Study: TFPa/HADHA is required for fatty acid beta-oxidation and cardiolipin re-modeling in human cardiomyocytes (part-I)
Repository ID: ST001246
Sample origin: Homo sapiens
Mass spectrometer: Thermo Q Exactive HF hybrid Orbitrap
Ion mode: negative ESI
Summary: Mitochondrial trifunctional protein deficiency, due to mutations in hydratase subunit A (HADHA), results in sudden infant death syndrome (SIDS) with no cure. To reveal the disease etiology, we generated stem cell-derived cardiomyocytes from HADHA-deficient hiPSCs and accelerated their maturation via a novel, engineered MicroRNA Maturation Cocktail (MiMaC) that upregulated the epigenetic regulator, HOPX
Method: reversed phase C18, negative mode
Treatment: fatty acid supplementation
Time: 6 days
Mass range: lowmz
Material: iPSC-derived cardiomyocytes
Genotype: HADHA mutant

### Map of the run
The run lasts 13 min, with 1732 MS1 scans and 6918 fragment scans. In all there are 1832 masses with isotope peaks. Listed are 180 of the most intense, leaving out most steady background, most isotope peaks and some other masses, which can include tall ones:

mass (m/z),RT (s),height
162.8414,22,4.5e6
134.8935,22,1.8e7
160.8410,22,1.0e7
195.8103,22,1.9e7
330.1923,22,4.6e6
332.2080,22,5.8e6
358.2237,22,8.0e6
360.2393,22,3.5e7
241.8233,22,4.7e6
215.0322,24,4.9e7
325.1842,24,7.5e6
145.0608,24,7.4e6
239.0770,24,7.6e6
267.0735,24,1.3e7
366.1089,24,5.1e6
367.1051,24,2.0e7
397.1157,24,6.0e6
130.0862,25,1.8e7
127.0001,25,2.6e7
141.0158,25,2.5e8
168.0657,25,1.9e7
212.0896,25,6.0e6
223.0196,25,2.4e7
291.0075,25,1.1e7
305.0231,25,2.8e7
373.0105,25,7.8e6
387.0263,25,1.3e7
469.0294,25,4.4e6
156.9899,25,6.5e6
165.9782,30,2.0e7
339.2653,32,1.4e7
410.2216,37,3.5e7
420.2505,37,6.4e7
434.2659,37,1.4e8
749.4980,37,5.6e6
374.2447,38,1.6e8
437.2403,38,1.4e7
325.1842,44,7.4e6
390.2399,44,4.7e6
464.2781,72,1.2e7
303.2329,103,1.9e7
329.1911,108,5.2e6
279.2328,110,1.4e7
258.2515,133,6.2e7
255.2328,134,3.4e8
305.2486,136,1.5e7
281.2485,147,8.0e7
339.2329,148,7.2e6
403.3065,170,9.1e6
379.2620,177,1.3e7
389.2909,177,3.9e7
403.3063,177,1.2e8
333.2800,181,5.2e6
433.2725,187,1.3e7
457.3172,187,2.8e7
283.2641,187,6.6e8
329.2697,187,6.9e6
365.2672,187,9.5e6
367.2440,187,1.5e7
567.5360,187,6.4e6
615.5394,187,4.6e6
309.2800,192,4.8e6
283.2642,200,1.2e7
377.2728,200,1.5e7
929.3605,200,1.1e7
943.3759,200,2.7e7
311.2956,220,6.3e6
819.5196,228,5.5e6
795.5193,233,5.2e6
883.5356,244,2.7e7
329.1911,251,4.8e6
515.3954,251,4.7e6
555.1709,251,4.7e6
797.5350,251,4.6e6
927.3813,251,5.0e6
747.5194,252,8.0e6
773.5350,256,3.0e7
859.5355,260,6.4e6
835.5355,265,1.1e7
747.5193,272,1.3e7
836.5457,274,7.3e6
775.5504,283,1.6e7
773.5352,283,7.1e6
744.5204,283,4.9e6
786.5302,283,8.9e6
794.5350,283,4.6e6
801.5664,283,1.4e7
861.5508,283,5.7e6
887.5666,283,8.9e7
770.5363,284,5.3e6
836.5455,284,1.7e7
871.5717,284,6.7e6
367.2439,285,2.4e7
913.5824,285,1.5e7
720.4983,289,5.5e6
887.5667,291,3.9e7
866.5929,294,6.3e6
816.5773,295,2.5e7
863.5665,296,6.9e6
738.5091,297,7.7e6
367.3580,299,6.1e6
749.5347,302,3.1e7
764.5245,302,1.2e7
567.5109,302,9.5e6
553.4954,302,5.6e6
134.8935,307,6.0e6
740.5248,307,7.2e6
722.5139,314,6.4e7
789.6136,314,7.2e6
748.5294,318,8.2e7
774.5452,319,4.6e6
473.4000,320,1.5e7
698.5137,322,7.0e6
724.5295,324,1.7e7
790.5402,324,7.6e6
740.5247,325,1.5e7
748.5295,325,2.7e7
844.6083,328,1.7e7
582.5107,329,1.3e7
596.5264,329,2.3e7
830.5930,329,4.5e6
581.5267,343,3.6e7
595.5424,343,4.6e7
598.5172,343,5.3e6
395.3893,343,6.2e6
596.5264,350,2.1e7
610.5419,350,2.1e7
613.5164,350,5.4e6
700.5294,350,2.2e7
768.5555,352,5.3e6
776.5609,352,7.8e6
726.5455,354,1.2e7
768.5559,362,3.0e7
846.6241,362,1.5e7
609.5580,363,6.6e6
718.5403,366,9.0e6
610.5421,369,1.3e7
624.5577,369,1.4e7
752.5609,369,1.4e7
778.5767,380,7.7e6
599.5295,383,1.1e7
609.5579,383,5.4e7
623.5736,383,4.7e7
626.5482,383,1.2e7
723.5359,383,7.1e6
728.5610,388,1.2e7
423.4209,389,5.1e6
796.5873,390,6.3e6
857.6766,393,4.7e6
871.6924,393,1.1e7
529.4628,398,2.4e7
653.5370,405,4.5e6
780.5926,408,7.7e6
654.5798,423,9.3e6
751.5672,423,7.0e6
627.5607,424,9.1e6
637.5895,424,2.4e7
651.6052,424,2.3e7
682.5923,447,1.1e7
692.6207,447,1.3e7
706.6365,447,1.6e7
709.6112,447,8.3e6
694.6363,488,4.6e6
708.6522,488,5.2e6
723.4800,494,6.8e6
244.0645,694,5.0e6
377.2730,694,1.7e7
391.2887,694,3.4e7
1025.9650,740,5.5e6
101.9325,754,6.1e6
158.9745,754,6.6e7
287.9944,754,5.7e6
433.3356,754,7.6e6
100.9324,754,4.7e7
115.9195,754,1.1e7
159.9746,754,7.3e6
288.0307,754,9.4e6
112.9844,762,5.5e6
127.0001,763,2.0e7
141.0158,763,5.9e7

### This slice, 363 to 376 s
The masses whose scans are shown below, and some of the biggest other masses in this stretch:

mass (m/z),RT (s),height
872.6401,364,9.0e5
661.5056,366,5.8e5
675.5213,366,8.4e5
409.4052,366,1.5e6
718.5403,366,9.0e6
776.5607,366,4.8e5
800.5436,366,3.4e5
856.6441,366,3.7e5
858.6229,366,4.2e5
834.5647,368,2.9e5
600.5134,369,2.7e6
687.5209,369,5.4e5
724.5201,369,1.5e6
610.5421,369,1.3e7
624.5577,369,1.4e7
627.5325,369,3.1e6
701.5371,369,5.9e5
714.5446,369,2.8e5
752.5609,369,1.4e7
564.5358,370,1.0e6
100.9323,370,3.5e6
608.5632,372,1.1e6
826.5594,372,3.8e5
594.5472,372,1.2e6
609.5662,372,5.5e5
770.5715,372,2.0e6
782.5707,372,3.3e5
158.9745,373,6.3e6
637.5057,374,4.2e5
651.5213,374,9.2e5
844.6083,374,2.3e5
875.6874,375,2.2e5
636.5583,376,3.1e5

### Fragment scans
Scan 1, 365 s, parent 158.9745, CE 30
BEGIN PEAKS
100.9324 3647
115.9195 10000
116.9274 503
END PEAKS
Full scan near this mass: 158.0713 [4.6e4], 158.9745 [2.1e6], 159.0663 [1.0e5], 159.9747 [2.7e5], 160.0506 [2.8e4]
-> Reads as inorganic or metal-containing ion. Estimated probability 0.80.

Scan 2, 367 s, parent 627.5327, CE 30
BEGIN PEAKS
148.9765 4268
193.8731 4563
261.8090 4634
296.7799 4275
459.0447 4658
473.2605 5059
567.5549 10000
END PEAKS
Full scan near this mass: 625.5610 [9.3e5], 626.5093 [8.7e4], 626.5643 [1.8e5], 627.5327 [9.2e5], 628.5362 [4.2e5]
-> Reads as inorganic or metal-containing ion. Estimated probability 0.65.

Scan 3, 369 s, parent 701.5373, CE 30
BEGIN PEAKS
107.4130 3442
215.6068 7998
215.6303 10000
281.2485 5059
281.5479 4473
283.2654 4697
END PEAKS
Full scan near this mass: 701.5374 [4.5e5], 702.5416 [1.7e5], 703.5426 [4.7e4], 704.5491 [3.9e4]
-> Ion formula probably C43H73O7-. A better scan would help confirm this. Some main peaks are unassigned, so the spectrum may be mixed.

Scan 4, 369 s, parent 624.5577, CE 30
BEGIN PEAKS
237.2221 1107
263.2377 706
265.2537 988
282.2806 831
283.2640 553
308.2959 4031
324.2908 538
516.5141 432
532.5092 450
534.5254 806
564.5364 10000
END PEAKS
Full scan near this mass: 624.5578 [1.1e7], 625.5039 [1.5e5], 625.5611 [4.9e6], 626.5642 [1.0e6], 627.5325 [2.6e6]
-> C38H74NO5-; most likely C36H71NO3 as [M+CH3COO]-. No structure assigned. Estimated probability 1.00. Class: Sphingolipids.
Fragment ions:
- 237.2221 C16H29O-
- 263.2377 C18H31O-
- 265.2537 C18H33O-
- 282.2806 C18H36NO-
- 283.2640 C18H35O2-
- 308.2959 C20H38NO-
- 324.2908 C20H38NO2-
- 516.5141 C35H66NO-
- 532.5092 C35H66NO2- (C3H8O3 lost)
- 534.5254 C35H68NO2- (C3H6O3 lost)
- 564.5364 C36H70NO3- (C2H4O2 lost)

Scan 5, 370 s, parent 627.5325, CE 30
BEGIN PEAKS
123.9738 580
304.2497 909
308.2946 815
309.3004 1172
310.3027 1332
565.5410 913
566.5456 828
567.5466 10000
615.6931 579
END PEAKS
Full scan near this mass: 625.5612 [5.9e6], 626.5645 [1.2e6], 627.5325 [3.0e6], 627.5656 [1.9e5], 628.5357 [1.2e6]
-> Elutes with scan 4, and the two masses fit one molecule, C36H71NO3, as [M+CH3COO]- there and [M+NO3]- here. Without that clue: Reads as inorganic or metal-containing ion. Estimated probability 0.80.

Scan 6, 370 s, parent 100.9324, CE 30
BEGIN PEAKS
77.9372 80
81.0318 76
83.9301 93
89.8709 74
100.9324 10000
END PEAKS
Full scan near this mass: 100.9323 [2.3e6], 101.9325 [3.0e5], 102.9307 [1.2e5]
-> Reads as inorganic or metal-containing ion. Estimated probability 0.65.

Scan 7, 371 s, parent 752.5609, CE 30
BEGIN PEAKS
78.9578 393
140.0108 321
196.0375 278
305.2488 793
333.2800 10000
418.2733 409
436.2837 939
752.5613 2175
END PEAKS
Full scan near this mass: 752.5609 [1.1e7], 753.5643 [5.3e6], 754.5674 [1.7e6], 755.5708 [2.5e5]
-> C43H79NO7P-; most likely C43H80NO7P as [M-H]-. No structure assigned. Estimated probability 0.99. Class: Glycerophospholipids.
Fragment ions:
- 305.2488 C20H33O2-
- 333.2800 C22H37O2-
- 418.2733 C21H41NO5P-
- 436.2837 C21H43NO6P-
- 752.5613 C43H79NO7P- (precursor)

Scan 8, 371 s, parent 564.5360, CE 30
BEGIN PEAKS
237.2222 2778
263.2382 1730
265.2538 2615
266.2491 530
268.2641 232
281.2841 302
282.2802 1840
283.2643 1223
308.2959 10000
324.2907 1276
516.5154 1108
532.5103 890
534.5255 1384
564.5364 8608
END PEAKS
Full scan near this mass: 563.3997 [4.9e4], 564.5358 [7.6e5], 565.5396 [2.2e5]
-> Comes out with scan 4, and the two masses fit one molecule, C36H71NO3, as [M+CH3COO]- there and [M-H]- here. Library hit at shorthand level: Cer 36:1;O2 | C36H71NO3 | [M-H]-. Class: ceramide.
Fragment ions:
- 237.2222 C16H29O-
- 263.2382 C18H31O-
- 265.2538 C18H33O-
- 282.2802 C18H36NO-
- 283.2643 C18H35O2-
- 308.2959 C20H38NO-
- 324.2907 C20H38NO2-
- 532.5103 C35H66NO2- (CH4O lost)
- 534.5255 C35H68NO2- (CH2O lost)
- 564.5364 C36H70NO3- (precursor)

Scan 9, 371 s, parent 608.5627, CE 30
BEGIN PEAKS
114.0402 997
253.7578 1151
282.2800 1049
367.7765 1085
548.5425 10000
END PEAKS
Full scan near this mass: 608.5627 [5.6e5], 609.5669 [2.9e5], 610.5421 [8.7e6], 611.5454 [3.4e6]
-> Ion formula C38H74NO4-; adduct and structure open. Estimated probability 0.93.
Fragment ions:
- 282.2800 C18H36NO-
- 548.5425 C36H70NO2- (C2H4O2 lost)

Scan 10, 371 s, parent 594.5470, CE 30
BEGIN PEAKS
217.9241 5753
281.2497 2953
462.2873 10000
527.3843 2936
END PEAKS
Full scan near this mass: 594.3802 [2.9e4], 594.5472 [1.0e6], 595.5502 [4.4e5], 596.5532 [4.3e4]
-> Ion formula probably C37H72NO4-. A better scan would help confirm this. Some main peaks are unassigned, so the spectrum may be mixed.

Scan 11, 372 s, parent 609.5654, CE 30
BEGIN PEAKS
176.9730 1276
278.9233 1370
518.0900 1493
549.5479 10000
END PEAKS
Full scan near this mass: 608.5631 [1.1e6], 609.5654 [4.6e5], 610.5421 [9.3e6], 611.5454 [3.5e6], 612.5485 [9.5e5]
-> Ion formula probably C38H74NO4-. What was isolated is the M+1 isotope of that ion. Estimated probability 0.87.

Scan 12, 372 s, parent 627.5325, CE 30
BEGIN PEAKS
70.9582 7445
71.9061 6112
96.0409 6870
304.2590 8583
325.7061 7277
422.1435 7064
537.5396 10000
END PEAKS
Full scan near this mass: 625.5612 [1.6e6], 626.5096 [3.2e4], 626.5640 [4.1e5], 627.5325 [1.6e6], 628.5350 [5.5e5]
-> Appears at about the same time as scan 8, and the two masses fit one molecule, C36H71NO3, as [M-H]- there and [M+NO3]- here. From this scan alone: Reads as inorganic or metal-containing ion. A better scan would help confirm this. Estimated probability 0.78.

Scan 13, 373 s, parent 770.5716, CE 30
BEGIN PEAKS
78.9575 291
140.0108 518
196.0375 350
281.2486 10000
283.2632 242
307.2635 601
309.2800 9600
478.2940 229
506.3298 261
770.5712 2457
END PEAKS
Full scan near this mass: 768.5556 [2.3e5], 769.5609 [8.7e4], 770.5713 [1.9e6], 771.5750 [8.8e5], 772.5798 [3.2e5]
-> Lipid: PE 18:1_20:1 (C43H82NO8P, [M-H]-).
Fragment ions:
- 140.0108 C2H7NO4P-
- 281.2486 C18H33O2-
- 307.2635 C20H35O2-
- 309.2800 C20H37O2-
- 770.5712 C43H81NO8P- (precursor)

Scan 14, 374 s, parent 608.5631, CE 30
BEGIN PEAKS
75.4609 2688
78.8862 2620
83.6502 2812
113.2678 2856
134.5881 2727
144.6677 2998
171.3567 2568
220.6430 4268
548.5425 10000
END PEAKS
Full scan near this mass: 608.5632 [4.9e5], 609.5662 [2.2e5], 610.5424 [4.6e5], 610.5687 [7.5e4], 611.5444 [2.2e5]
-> Ion formula C38H74NO4-; adduct and structure open. A better scan would help confirm this. Some main peaks are unassigned, so the spectrum may be mixed.

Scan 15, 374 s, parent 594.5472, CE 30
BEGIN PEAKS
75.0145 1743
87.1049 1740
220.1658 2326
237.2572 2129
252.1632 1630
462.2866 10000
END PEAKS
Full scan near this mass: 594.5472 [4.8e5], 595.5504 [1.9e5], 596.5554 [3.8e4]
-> Ion formula probably C37H72NO4-. A better scan would help confirm this.

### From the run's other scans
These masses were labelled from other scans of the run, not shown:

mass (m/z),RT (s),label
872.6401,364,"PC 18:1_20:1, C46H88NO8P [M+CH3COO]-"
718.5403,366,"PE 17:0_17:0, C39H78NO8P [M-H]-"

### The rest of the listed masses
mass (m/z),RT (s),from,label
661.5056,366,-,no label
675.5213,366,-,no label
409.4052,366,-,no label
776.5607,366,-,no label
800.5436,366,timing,probably [M-H+CH3COONa]- of the molecule that gives 718.5403 (PE 17:0_17:0)
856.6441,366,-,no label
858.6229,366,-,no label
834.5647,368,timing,probably [M-H+CH3COONa]- of the molecule that gives 752.5609 (C43H80NO7P)
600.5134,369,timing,probably [M+Cl]- of the molecule that gives 564.5358 (putatively Cer 36:1;O2)
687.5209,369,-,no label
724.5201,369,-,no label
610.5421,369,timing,probably [M+HCOO]- of the molecule that gives 564.5358 (putatively Cer 36:1;O2)
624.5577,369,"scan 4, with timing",probably [M+CH3COO]- of the molecule that gives 564.5358 (putatively Cer 36:1;O2)
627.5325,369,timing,probably [M+NO3]- of the molecule that gives 564.5358 (putatively Cer 36:1;O2)
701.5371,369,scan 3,tentatively C43H73O7- (the spectrum may be mixed)
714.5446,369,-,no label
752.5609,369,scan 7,probably C43H80NO7P [M-H]-
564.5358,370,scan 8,"putatively Cer 36:1;O2, C36H71NO3 [M-H]-"
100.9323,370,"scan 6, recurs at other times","probably an inorganic or metal-containing ion (perhaps background, or a peak's tail)"
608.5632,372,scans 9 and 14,C38H74NO4-
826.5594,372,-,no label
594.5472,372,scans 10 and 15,tentatively C37H72NO4- (the spectrum may be mixed)
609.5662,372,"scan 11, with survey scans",probably an isotope peak of 608.5632
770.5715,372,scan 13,"PE 18:1_20:1, C43H82NO8P [M-H]-"
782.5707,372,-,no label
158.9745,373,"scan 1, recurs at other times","probably an inorganic or metal-containing ion (perhaps background, or a peak's tail)"
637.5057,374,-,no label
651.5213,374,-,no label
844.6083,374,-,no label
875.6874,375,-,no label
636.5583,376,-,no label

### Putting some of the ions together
- At 366 s, 2 masses probably come from one molecule, PE 17:0_17:0 (C39H78NO8P): 718.5403 [M-H]- and 800.5436 [M-H+CH3COONa]-.
- At 369 s, 2 masses probably come from one molecule, C43H80NO7P: 752.5609 [M-H]- and 834.5647 [M-H+CH3COONa]-.
- At 370 s, 5 masses probably come from one molecule, putatively Cer 36:1;O2 (C36H71NO3): 564.5358 [M-H]-, 610.5421 [M+HCOO]-, 624.5577 [M+CH3COO]-, 600.5134 [M+Cl]- and 627.5325 [M+NO3]-.